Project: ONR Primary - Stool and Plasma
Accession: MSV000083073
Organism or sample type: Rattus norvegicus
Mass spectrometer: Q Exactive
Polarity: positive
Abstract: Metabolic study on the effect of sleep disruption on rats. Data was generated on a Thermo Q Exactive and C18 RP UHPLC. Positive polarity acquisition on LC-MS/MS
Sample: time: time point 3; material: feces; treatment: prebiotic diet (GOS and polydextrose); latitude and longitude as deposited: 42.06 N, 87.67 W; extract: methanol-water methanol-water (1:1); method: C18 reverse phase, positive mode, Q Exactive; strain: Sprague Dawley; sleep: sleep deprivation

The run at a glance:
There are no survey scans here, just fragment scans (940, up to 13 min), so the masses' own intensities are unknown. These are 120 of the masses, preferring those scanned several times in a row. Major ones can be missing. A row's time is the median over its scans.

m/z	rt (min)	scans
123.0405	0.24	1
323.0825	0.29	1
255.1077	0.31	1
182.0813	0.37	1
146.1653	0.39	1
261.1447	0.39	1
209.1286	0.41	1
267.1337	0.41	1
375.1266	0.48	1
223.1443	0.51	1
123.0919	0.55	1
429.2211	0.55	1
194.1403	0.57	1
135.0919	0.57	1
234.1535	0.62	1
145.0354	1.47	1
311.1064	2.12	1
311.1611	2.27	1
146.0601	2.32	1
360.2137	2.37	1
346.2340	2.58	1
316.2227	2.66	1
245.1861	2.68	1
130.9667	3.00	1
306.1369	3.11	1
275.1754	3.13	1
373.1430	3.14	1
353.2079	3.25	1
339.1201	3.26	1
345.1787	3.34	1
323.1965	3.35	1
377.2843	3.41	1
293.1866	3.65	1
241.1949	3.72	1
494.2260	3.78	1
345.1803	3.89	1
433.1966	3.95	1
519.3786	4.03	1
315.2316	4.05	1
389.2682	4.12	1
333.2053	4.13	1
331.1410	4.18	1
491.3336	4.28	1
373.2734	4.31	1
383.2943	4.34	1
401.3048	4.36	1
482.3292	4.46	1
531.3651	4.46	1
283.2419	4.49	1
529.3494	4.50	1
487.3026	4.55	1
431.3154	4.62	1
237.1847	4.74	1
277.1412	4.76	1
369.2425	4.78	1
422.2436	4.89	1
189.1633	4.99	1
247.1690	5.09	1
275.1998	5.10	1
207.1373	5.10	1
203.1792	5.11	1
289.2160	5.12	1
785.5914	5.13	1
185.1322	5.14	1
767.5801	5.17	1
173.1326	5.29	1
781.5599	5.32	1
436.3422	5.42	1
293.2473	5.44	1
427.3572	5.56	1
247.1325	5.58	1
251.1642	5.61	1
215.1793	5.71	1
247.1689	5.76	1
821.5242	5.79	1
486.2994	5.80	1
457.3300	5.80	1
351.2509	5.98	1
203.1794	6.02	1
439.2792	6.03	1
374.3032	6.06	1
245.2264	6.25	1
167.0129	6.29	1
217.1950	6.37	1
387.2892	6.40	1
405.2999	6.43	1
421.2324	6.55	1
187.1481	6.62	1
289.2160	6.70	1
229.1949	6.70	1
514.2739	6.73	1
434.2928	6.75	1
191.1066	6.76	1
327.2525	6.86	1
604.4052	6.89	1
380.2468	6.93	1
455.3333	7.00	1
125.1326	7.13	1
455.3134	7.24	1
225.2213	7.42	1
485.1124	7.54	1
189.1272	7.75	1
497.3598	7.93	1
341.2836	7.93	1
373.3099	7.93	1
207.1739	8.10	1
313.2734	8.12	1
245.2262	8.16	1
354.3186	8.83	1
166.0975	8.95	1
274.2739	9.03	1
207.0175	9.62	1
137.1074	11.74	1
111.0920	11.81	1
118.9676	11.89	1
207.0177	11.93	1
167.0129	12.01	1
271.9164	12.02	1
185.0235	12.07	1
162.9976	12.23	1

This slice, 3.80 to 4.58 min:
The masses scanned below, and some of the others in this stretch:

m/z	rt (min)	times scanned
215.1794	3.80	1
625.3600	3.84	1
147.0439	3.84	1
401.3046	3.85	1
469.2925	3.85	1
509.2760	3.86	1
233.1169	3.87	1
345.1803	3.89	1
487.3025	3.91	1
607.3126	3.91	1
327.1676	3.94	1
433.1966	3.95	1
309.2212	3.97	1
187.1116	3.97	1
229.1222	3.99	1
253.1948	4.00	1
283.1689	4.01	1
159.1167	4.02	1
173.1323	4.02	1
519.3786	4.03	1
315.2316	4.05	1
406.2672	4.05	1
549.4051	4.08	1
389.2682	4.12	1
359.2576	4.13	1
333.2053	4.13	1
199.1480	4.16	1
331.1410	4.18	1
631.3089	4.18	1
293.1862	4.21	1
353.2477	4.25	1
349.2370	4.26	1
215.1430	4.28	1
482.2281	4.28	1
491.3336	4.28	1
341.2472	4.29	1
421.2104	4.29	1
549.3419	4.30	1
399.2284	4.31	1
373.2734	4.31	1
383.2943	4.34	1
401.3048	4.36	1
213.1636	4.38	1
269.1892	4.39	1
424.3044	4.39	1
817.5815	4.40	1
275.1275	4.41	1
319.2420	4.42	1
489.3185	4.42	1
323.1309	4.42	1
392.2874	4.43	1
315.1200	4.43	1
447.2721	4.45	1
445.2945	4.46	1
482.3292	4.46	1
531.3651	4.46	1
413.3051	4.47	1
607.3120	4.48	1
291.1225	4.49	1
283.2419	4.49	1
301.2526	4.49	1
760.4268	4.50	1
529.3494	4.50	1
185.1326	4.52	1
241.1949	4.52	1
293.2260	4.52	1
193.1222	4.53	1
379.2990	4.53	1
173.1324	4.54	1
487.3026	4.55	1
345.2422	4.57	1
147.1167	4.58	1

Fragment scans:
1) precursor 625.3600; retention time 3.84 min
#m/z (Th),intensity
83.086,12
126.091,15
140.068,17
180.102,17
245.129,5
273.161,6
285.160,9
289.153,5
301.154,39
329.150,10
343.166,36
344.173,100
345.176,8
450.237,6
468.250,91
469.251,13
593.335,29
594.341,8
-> Likely formula C34H48N4O7 ([M+H]+, ion C34H49N4O7+). Likely class: Tetrapyrroles and derivatives.
Annotated peaks: 83.086 C6H11+; 126.091 C7H12NO+; 180.102 C10H14NO2+; 245.129 C14H17N2O2+; 273.161 C16H21N2O2+; 285.160 C17H21N2O2+; 329.150 C18H21N2O4+; 343.166 C19H23N2O4+; 344.173 C19H24N2O4+•; 468.250 C26H34N3O5+; 593.335 C33H45N4O6+

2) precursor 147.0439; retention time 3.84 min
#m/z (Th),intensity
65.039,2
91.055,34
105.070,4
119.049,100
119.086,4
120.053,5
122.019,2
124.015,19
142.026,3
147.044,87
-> Ion formula C9H7O2+; adduct and structure open.
Annotated peaks: 91.055 C7H7+; 119.049 C8H7O+; 147.044 C9H7O2+ precursor

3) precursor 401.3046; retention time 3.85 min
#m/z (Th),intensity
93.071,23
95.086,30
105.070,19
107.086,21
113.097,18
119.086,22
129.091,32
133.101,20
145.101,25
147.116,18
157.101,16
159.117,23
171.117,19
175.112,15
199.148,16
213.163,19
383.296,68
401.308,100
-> Ion formula C26H41O3+; adduct and structure open. Likely class: Steroids and steroid derivatives.
Annotated peaks: 93.071 C7H9+; 95.086 C7H11+; 105.070 C8H9+; 107.086 C8H11+; 113.097 C7H13O+; 119.086 C9H11+; 129.091 C7H13O2+; 133.101 C10H13+; 145.101 C11H13+; 147.116 C11H15+; 157.101 C12H13+; 159.117 C12H15+; 171.117 C13H15+; 175.112 C12H15O+; 199.148 C15H19+; 383.296 C26H39O2+; 401.308 C26H41O3+ precursor

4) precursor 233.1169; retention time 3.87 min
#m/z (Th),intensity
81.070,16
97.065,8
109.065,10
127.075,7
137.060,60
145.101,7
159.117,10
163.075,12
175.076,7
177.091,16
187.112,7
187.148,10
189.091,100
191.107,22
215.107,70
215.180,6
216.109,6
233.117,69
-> Ion formula C14H17O3+; adduct and structure open.
Annotated peaks: 81.070 C6H9+; 97.065 C6H9O+; 109.065 C7H9O+; 127.075 C7H11O2+; 137.060 C8H9O2+; 145.101 C11H13+; 159.117 C12H15+; 163.075 C10H11O2+; 175.076 C11H11O2+; 177.091 C11H13O2+; 187.112 C13H15O+; 189.091 C12H13O2+; 191.107 C12H15O2+; 215.107 C14H15O2+; 233.117 C14H17O3+ precursor

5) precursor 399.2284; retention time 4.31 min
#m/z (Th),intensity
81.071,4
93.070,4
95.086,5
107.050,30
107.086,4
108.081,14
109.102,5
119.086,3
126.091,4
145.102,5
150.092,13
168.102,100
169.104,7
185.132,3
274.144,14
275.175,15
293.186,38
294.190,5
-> Likely formula C23H30N2O4 ([M+H]+, ion C23H31N2O4+).
Annotated peaks: 81.071 C6H9+; 95.086 C7H11+; 107.050 C7H7O+; 107.086 C8H11+; 108.081 C7H10N+; 109.102 C8H13+; 126.091 C7H12NO+; 145.102 C11H13+; 150.092 C9H12NO+; 168.102 C9H14NO2+; 274.144 C16H20NO3+; 275.175 C16H23N2O2+; 293.186 C16H25N2O3+

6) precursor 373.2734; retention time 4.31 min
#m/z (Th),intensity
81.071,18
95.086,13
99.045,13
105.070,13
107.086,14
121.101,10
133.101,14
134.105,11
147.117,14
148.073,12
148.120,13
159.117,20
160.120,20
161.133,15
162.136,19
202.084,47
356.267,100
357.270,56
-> Tentative composition C24H37O3+. Much of the strong signal is not assigned to this ion.

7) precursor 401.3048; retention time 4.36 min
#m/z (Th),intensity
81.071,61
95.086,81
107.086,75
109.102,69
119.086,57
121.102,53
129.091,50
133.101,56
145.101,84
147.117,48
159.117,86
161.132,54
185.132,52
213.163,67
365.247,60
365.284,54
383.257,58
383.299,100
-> Neutral losses: 2 H2O to 365.284. Low-mass fragments fit 161.132 C12H17+, 159.117 C12H15+, 147.117 C11H15+, 145.101 C11H13+, 133.101 C10H13+, 129.091 C7H13O2+, 121.102 C9H13+, 119.086 C9H11+, 109.102 C8H13+, 107.086 C8H11+, 95.086 C7H11+, 81.071 C6H9+. No formula scored well. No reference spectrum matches.

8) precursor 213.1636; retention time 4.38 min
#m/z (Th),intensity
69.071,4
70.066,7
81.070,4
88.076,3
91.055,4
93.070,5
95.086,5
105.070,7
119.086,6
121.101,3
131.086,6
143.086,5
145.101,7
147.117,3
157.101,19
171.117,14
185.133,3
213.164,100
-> Neutral losses: C2H4 to 185.133, C3H6 to 171.117, C4H8 to 157.101, C5H8 to 145.101. Low-mass fragments fit 171.117 C13H15+, 157.101 C12H13+, 145.101 C11H13+, 143.086 C11H11+, 131.086 C10H11+, 121.101 C9H13+, 119.086 C9H11+, 105.070 C8H9+, 95.086 C7H11+, 93.070 C7H9+, 91.055 C7H7+, 81.070 C6H9+, 69.071 C5H9+. No formula scored well. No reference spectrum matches.

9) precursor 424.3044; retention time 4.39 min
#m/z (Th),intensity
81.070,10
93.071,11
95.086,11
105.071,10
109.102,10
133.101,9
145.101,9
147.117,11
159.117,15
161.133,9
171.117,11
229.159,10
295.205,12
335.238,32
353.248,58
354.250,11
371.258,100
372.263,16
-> Likely 3-Dehydrocholic acid, CC(CCC(=O)O)C1CCC2C3C(O)CC4CC(=O)CCC4(C)C3CC(O)C12C or a close isomer (C24H38O5, [M+NH4]+). Likely class: Steroids and steroid derivatives.
Chance of each structure for C24H38O5 [M+NH4]+: 3-Dehydrocholic acid, CC(CCC(=O)O)C1CCC2C3C(O)CC4CC(=O)CCC4(C)C3CC(O)C12C 0.39; 6beta,12alpha-Dihydroxy-3-oxo-5beta-cholan-24-oic Acid, CC(CCC(=O)O)C1CCC2C3CC(O)C4CC(=O)CCC4(C)C3CC(O)C12C 0.14; 6alpha,7alpha-Dihydroxy-3-oxo-5beta-cholan-24-oic Acid, CC(CCC(=O)O)C1CCC2C3C(O)C(O)C4CC(=O)CCC4(C)C3CCC12C 0.06; CC(CCC(=O)O)C1CCC2C3CCC4CC(O)CC(=O)C4(C)C3CC(O)C12C 0.04; CC(CCC(=O)O)C1CCC2C3OC(=O)CC4CC(O)CCC4(C)C3CCC12C 0.04; something else 0.33
Annotated peaks: 81.070 C6H9+; 93.071 C7H9+; 95.086 C7H11+; 105.071 C8H9+; 109.102 C8H13+; 133.101 C10H13+; 145.101 C11H13+; 147.117 C11H15+; 159.117 C12H15+; 161.133 C12H17+; 171.117 C13H15+; 229.159 C16H21O+; 335.238 C24H31O+; 353.248 C24H33O2+; 371.258 C24H35O3+

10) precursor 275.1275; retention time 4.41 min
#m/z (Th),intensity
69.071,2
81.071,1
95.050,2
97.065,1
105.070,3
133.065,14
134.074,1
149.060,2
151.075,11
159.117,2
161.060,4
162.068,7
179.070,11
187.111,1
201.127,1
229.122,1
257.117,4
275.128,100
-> Ion formula C16H19O4+; adduct and structure open.
Annotated peaks: 69.071 C5H9+; 81.071 C6H9+; 95.050 C6H7O+; 97.065 C6H9O+; 105.070 C8H9+; 133.065 C9H9O+; 149.060 C9H9O2+; 151.075 C9H11O2+; 159.117 C12H15+; 161.060 C10H9O2+; 162.068 C10H10O2+•; 179.070 C10H11O3+; 187.111 C13H15O+; 201.127 C14H17O+; 229.122 C15H17O2+; 257.117 C16H17O3+; 275.128 C16H19O4+ precursor

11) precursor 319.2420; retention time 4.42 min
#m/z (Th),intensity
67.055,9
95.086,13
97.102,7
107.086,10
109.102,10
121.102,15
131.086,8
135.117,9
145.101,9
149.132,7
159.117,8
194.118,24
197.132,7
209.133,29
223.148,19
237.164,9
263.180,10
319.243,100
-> Tentative composition C24H31+. This scan alone may not settle the call.
Annotated peaks: 67.055 C5H7+; 95.086 C7H11+; 97.102 C7H13+; 107.086 C8H11+; 109.102 C8H13+; 121.102 C9H13+; 131.086 C10H11+; 135.117 C10H15+; 145.101 C11H13+; 149.132 C11H17+; 159.117 C12H15+; 197.132 C15H17+; 209.133 C16H17+; 223.148 C17H19+; 237.164 C18H21+; 263.180 C20H23+; 319.243 C24H31+ precursor

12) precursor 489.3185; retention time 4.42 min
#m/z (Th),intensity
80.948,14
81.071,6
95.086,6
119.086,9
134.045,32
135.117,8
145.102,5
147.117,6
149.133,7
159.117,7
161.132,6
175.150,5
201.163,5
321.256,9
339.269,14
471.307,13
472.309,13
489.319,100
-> Tentative composition C27H46NaO6+. This scan alone may not settle the call.
Annotated peaks: 81.071 C6H9+; 95.086 C7H11+; 119.086 C9H11+; 135.117 C10H15+; 145.102 C11H13+; 147.117 C11H15+; 149.133 C11H17+; 159.117 C12H15+; 161.132 C12H17+; 175.150 C13H19+; 201.163 C15H21+; 339.269 C24H35O+; 489.319 C27H46NaO6+ precursor

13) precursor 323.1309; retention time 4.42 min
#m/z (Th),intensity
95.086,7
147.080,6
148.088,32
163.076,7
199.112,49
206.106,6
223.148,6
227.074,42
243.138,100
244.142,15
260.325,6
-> Low-mass fragments fit 95.086 C7H11+. Formula candidates: C17H23O4S+, score 0.47. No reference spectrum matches.

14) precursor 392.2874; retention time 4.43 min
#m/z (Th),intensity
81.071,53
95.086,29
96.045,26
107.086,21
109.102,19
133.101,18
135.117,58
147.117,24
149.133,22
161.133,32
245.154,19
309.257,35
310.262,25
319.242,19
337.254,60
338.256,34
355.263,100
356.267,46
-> Likely 12-Ketolithocholic acid, CC(CCC(=O)O)C1CCC2C3CCC4CC(O)CCC4(C)C3CC(=O)C12C or a close isomer (C24H38O4, [M+H]+). Likely class: Steroids and steroid derivatives. What was isolated is the M+1 isotope of that ion.

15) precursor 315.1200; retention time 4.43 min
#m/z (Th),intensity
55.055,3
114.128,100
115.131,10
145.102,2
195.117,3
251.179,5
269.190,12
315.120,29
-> Tentative composition C16H20NaO5+. Another ion of the same compound would help confirm this. Much of the strong signal is not assigned to this ion.

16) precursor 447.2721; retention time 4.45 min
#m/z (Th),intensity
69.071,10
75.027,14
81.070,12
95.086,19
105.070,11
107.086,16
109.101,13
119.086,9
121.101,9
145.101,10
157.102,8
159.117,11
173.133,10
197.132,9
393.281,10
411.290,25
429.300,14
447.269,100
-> Low-mass fragments fit 173.133 C13H17+, 159.117 C12H15+, 157.102 C12H13+, 145.101 C11H13+, 121.101 C9H13+, 119.086 C9H11+, 109.101 C8H13+, 107.086 C8H11+, 105.070 C8H9+, 95.086 C7H11+, 81.070 C6H9+. No formula scored well. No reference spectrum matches.

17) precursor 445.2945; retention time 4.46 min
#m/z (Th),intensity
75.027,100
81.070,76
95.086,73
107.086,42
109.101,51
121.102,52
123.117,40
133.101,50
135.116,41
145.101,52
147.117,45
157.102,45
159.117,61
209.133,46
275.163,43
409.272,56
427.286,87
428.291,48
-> Ion formula C27H41O5+; adduct and structure open.
Annotated peaks: 81.070 C6H9+; 95.086 C7H11+; 107.086 C8H11+; 109.101 C8H13+; 121.102 C9H13+; 123.117 C9H15+; 133.101 C10H13+; 135.116 C10H15+; 145.101 C11H13+; 147.117 C11H15+; 157.102 C12H13+; 159.117 C12H15+; 209.133 C16H17+; 427.286 C27H39O4+

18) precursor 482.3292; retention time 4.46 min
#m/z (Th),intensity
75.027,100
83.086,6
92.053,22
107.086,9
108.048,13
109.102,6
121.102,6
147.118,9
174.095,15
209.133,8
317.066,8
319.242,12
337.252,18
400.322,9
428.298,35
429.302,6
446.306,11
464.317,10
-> Tentatively CSCCNC(=O)CCC(C)C1CCC2C3C(O)CC4CC(O)CCC4(C)C3CC(O)C12C or a related isomer (C27H47NO4S, [M+H]+). Likely class: Steroids and steroid derivatives.
Chance of each structure for C27H47NO4S [M+H]+: CSCCNC(=O)CCC(C)C1CCC2C3C(O)CC4CC(O)CCC4(C)C3CC(O)C12C 0.40; CSCCNC(=O)CCC(C)C1CCC2C3C(O)C(O)C4CC(O)CCC4(C)C3CCC12C 0.13; something else 0.47
Annotated peaks: 75.027 C3H7S+; 83.086 C6H11+; 92.053 C3H10NS+; 107.086 C8H11+; 108.048 C3H10NOS+; 109.102 C8H13+; 121.102 C9H13+; 147.118 C11H15+; 174.095 C8H16NOS+; 209.133 C16H17+; 319.242 C24H31+; 400.322 C26H42NO2+; 428.298 C27H42NOS+

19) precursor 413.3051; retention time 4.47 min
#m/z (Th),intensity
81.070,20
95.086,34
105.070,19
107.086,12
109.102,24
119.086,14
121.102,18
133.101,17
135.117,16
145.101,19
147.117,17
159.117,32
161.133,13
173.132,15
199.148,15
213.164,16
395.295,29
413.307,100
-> Ion formula C27H41O3+; adduct and structure open. Likely class: Steroids and steroid derivatives.
Annotated peaks: 81.070 C6H9+; 95.086 C7H11+; 105.070 C8H9+; 107.086 C8H11+; 109.102 C8H13+; 119.086 C9H11+; 121.102 C9H13+; 133.101 C10H13+; 135.117 C10H15+; 145.101 C11H13+; 147.117 C11H15+; 159.117 C12H15+; 161.133 C12H17+; 173.132 C13H17+; 199.148 C15H19+; 213.164 C16H21+; 395.295 C27H39O2+; 413.307 C27H41O3+ precursor

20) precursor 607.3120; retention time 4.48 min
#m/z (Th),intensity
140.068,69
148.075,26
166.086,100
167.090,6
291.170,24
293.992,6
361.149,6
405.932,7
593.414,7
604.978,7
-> Likely formula C33H42N4O7 ([M+H]+, ion C33H43N4O7+). Likely class: Tetrapyrroles and derivatives. This scan alone may not settle the call.
Annotated peaks: 148.075 C9H10NO+; 166.086 C9H12NO2+; 291.170 C16H23N2O3+

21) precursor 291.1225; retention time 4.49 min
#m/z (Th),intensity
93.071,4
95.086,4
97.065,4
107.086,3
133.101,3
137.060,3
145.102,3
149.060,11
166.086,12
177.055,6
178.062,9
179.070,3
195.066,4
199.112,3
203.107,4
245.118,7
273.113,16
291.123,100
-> Ion formula C16H19O5+; adduct and structure open.
Annotated peaks: 93.071 C7H9+; 95.086 C7H11+; 97.065 C6H9O+; 107.086 C8H11+; 133.101 C10H13+; 137.060 C8H9O2+; 145.102 C11H13+; 149.060 C9H9O2+; 177.055 C10H9O3+; 178.062 C10H10O3+•; 179.070 C10H11O3+; 195.066 C10H11O4+; 199.112 C14H15O+; 203.107 C13H15O2+; 245.118 C15H17O3+; 273.113 C16H17O4+; 291.123 C16H19O5+ precursor

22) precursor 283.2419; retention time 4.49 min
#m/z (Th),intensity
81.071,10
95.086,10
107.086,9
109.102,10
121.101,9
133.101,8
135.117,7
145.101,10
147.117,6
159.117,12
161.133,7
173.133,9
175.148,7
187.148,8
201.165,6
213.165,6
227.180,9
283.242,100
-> Ion formula C21H31+; adduct and structure open.
Annotated peaks: 81.071 C6H9+; 95.086 C7H11+; 107.086 C8H11+; 109.102 C8H13+; 121.101 C9H13+; 133.101 C10H13+; 135.117 C10H15+; 145.101 C11H13+; 147.117 C11H15+; 159.117 C12H15+; 161.133 C12H17+; 173.133 C13H17+; 175.148 C13H19+; 187.148 C14H19+; 201.165 C15H21+; 213.165 C16H21+; 227.180 C17H23+; 283.242 C21H31+ precursor

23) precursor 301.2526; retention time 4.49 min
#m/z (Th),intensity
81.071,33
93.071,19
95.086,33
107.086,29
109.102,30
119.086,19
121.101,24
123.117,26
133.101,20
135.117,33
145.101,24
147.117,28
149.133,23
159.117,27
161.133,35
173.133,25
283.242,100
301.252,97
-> Ion formula C21H33O+; adduct and structure open. Likely class: Steroids and steroid derivatives.
Annotated peaks: 81.071 C6H9+; 93.071 C7H9+; 95.086 C7H11+; 107.086 C8H11+; 109.102 C8H13+; 119.086 C9H11+; 121.101 C9H13+; 123.117 C9H15+; 133.101 C10H13+; 135.117 C10H15+; 145.101 C11H13+; 147.117 C11H15+; 149.133 C11H17+; 159.117 C12H15+; 161.133 C12H17+; 173.133 C13H17+; 283.242 C21H31+; 301.252 C21H33O+ precursor

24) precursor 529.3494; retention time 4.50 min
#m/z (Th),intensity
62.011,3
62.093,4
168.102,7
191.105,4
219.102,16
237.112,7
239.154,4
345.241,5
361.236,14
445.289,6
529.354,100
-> Tentative composition C30H50NaO6+.
Annotated peaks: 191.105 C10H16NaO2+; 219.102 C13H15O3+; 237.112 C13H17O4+; 345.241 C20H34NaO3+; 361.236 C20H34NaO4+; 529.354 C30H50NaO6+ precursor

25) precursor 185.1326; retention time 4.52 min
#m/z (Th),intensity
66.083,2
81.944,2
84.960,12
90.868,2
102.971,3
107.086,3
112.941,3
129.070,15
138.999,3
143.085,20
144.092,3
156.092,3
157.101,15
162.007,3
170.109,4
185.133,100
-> Ion formula C14H17+; adduct and structure open. This scan alone may not settle the call.
Annotated peaks: 107.086 C8H11+; 129.070 C10H9+; 143.085 C11H11+; 157.101 C12H13+; 170.109 C13H14+•; 185.133 C14H17+ precursor

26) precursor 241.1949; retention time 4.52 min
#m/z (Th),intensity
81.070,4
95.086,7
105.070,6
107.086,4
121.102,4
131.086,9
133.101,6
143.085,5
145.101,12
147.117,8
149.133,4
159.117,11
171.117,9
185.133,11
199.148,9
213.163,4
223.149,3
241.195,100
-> Ion formula C18H25+; adduct and structure open.
Annotated peaks: 81.070 C6H9+; 95.086 C7H11+; 105.070 C8H9+; 107.086 C8H11+; 121.102 C9H13+; 131.086 C10H11+; 133.101 C10H13+; 143.085 C11H11+; 145.101 C11H13+; 147.117 C11H15+; 149.133 C11H17+; 159.117 C12H15+; 171.117 C13H15+; 185.133 C14H17+; 199.148 C15H19+; 241.195 C18H25+ precursor

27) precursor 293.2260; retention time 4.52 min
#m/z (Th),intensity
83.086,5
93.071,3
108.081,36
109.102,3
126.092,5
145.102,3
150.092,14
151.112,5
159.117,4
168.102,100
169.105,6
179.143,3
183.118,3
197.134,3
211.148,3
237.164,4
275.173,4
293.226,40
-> Tentative composition C22H29+. Another ion of the same compound would help confirm this. Much of the strong signal is not assigned to this ion.

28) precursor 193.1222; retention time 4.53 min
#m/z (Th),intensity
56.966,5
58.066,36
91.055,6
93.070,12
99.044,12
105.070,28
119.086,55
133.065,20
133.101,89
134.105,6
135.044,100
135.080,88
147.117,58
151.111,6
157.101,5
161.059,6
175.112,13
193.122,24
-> Ion formula C12H17O2+; adduct and structure open.
Chance of each structure for C12H16O2 [M+H]+: CC(=O)OC1CC2CC1C1CC=CC21 0.11; C=C(C)C1C=CC2(C)OC(=O)CC2C1 0.06; something else 0.83
Annotated peaks: 91.055 C7H7+; 93.070 C7H9+; 99.044 C5H7O2+; 105.070 C8H9+; 119.086 C9H11+; 133.065 C9H9O+; 133.101 C10H13+; 135.044 C8H7O2+; 135.080 C9H11O+; 147.117 C11H15+; 157.101 C12H13+; 175.112 C12H15O+; 193.122 C12H17O2+ precursor

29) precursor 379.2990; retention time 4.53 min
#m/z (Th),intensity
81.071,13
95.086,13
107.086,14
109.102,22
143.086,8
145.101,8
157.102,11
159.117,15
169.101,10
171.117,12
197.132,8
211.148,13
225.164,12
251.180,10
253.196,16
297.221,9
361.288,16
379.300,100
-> Ion formula C27H39O+; adduct and structure open. Likely class: Steroids and steroid derivatives.
Annotated peaks: 81.071 C6H9+; 95.086 C7H11+; 107.086 C8H11+; 109.102 C8H13+; 143.086 C11H11+; 145.101 C11H13+; 157.102 C12H13+; 159.117 C12H15+; 169.101 C13H13+; 171.117 C13H15+; 197.132 C15H17+; 211.148 C16H19+; 225.164 C17H21+; 251.180 C19H23+; 253.196 C19H25+; 297.221 C21H29O+; 361.288 C27H37+; 379.300 C27H39O+ precursor

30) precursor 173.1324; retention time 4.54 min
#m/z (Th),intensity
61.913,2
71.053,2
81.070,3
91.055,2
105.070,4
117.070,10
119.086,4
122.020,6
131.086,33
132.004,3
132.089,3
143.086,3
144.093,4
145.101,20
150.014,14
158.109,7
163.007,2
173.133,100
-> Ion formula C13H17+; adduct and structure open.
Chance of each structure: 4,6,7-trimethyl-1,2,3,4-tetrahydronaphthalen-1-ol, Cc1cc2c(cc1C)C(O)CCC2C as [M+H-H2O]+ 0.10; 2,2,4,7-tetramethyl-1,3-dihydroinden-1-ol, Cc1ccc(C)c2c1CC(C)(C)C2O as [M+H-H2O]+ 0.04; 1,1,6-Trimethyl-1,2-dihydronaphthalene, Cc1ccc2c(c1)C=CCC2(C)C as [M+H]+ 0.03; something else 0.83
Annotated peaks: 81.070 C6H9+; 91.055 C7H7+; 105.070 C8H9+; 117.070 C9H9+; 119.086 C9H11+; 131.086 C10H11+; 143.086 C11H11+; 144.093 C11H12+•; 145.101 C11H13+; 158.109 C12H14+•; 173.133 C13H17+ precursor

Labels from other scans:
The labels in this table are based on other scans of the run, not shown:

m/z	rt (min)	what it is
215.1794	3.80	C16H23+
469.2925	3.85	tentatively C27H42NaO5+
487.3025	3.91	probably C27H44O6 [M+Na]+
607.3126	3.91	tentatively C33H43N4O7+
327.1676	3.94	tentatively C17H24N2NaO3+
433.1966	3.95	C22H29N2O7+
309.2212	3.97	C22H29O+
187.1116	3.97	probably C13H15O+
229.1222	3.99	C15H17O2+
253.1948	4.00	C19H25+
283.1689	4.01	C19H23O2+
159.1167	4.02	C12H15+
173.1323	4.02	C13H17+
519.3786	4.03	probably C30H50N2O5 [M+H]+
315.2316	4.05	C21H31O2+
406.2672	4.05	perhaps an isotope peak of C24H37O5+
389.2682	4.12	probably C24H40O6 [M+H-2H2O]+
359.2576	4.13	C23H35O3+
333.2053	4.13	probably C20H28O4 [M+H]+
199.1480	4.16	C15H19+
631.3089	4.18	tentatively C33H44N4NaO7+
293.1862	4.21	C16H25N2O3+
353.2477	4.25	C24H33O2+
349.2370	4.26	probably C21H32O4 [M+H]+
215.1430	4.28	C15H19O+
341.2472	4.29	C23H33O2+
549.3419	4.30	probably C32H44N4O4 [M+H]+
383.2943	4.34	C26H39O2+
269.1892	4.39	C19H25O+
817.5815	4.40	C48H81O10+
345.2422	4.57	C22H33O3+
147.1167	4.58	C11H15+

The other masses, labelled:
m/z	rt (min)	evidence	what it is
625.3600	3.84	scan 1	probably C34H48N4O7 [M+H]+
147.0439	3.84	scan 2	C9H7O2+
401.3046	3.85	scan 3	C26H41O3+
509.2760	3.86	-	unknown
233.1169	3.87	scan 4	C14H17O3+
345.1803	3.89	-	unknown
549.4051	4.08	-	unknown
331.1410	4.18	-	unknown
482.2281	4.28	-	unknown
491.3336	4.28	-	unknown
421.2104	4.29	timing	probably [M+Na]+ of the molecule that gives 399.2284 (C23H30N2O4)
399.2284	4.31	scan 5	probably C23H30N2O4 [M+H]+
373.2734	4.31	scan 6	tentatively C24H37O3+ (the spectrum may be mixed)
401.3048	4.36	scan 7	unknown
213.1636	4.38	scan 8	unknown
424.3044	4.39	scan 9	likely 3-Dehydrocholic acid or an isomer, C24H38O5 [M+NH4]+
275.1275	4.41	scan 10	C16H19O4+
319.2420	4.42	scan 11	tentatively C24H31+
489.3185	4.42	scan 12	tentatively C27H46NaO6+
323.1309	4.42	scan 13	unknown
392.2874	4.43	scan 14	perhaps an isotope peak of C24H39O4+
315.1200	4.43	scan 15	tentatively C16H20NaO5+ (the spectrum may be mixed)
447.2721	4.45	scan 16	unknown
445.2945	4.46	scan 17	C27H41O5+
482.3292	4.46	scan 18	tentatively CSCCNC(=O)CCC(C)C1CCC2C3C(O)CC4CC(O)CCC4(C)C3CC(O)C12C or an isomer, C27H47NO4S [M+H]+
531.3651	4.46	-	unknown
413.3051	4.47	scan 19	C27H41O3+
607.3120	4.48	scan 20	probably C33H42N4O7 [M+H]+
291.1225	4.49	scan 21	C16H19O5+
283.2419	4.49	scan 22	C21H31+
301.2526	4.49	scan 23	C21H33O+
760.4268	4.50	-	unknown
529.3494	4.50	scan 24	tentatively C30H50NaO6+
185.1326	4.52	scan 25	probably C14H17+
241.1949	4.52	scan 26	C18H25+
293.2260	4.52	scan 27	tentatively C22H29+ (the spectrum may be mixed)
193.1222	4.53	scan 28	C12H17O2+
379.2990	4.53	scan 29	C27H39O+
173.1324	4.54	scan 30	C13H17+
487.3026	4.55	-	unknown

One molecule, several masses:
- At 4.31 min, 2 masses probably come from one molecule, C23H30N2O4: 399.2284 [M+H]+ and 421.2104 [M+Na]+.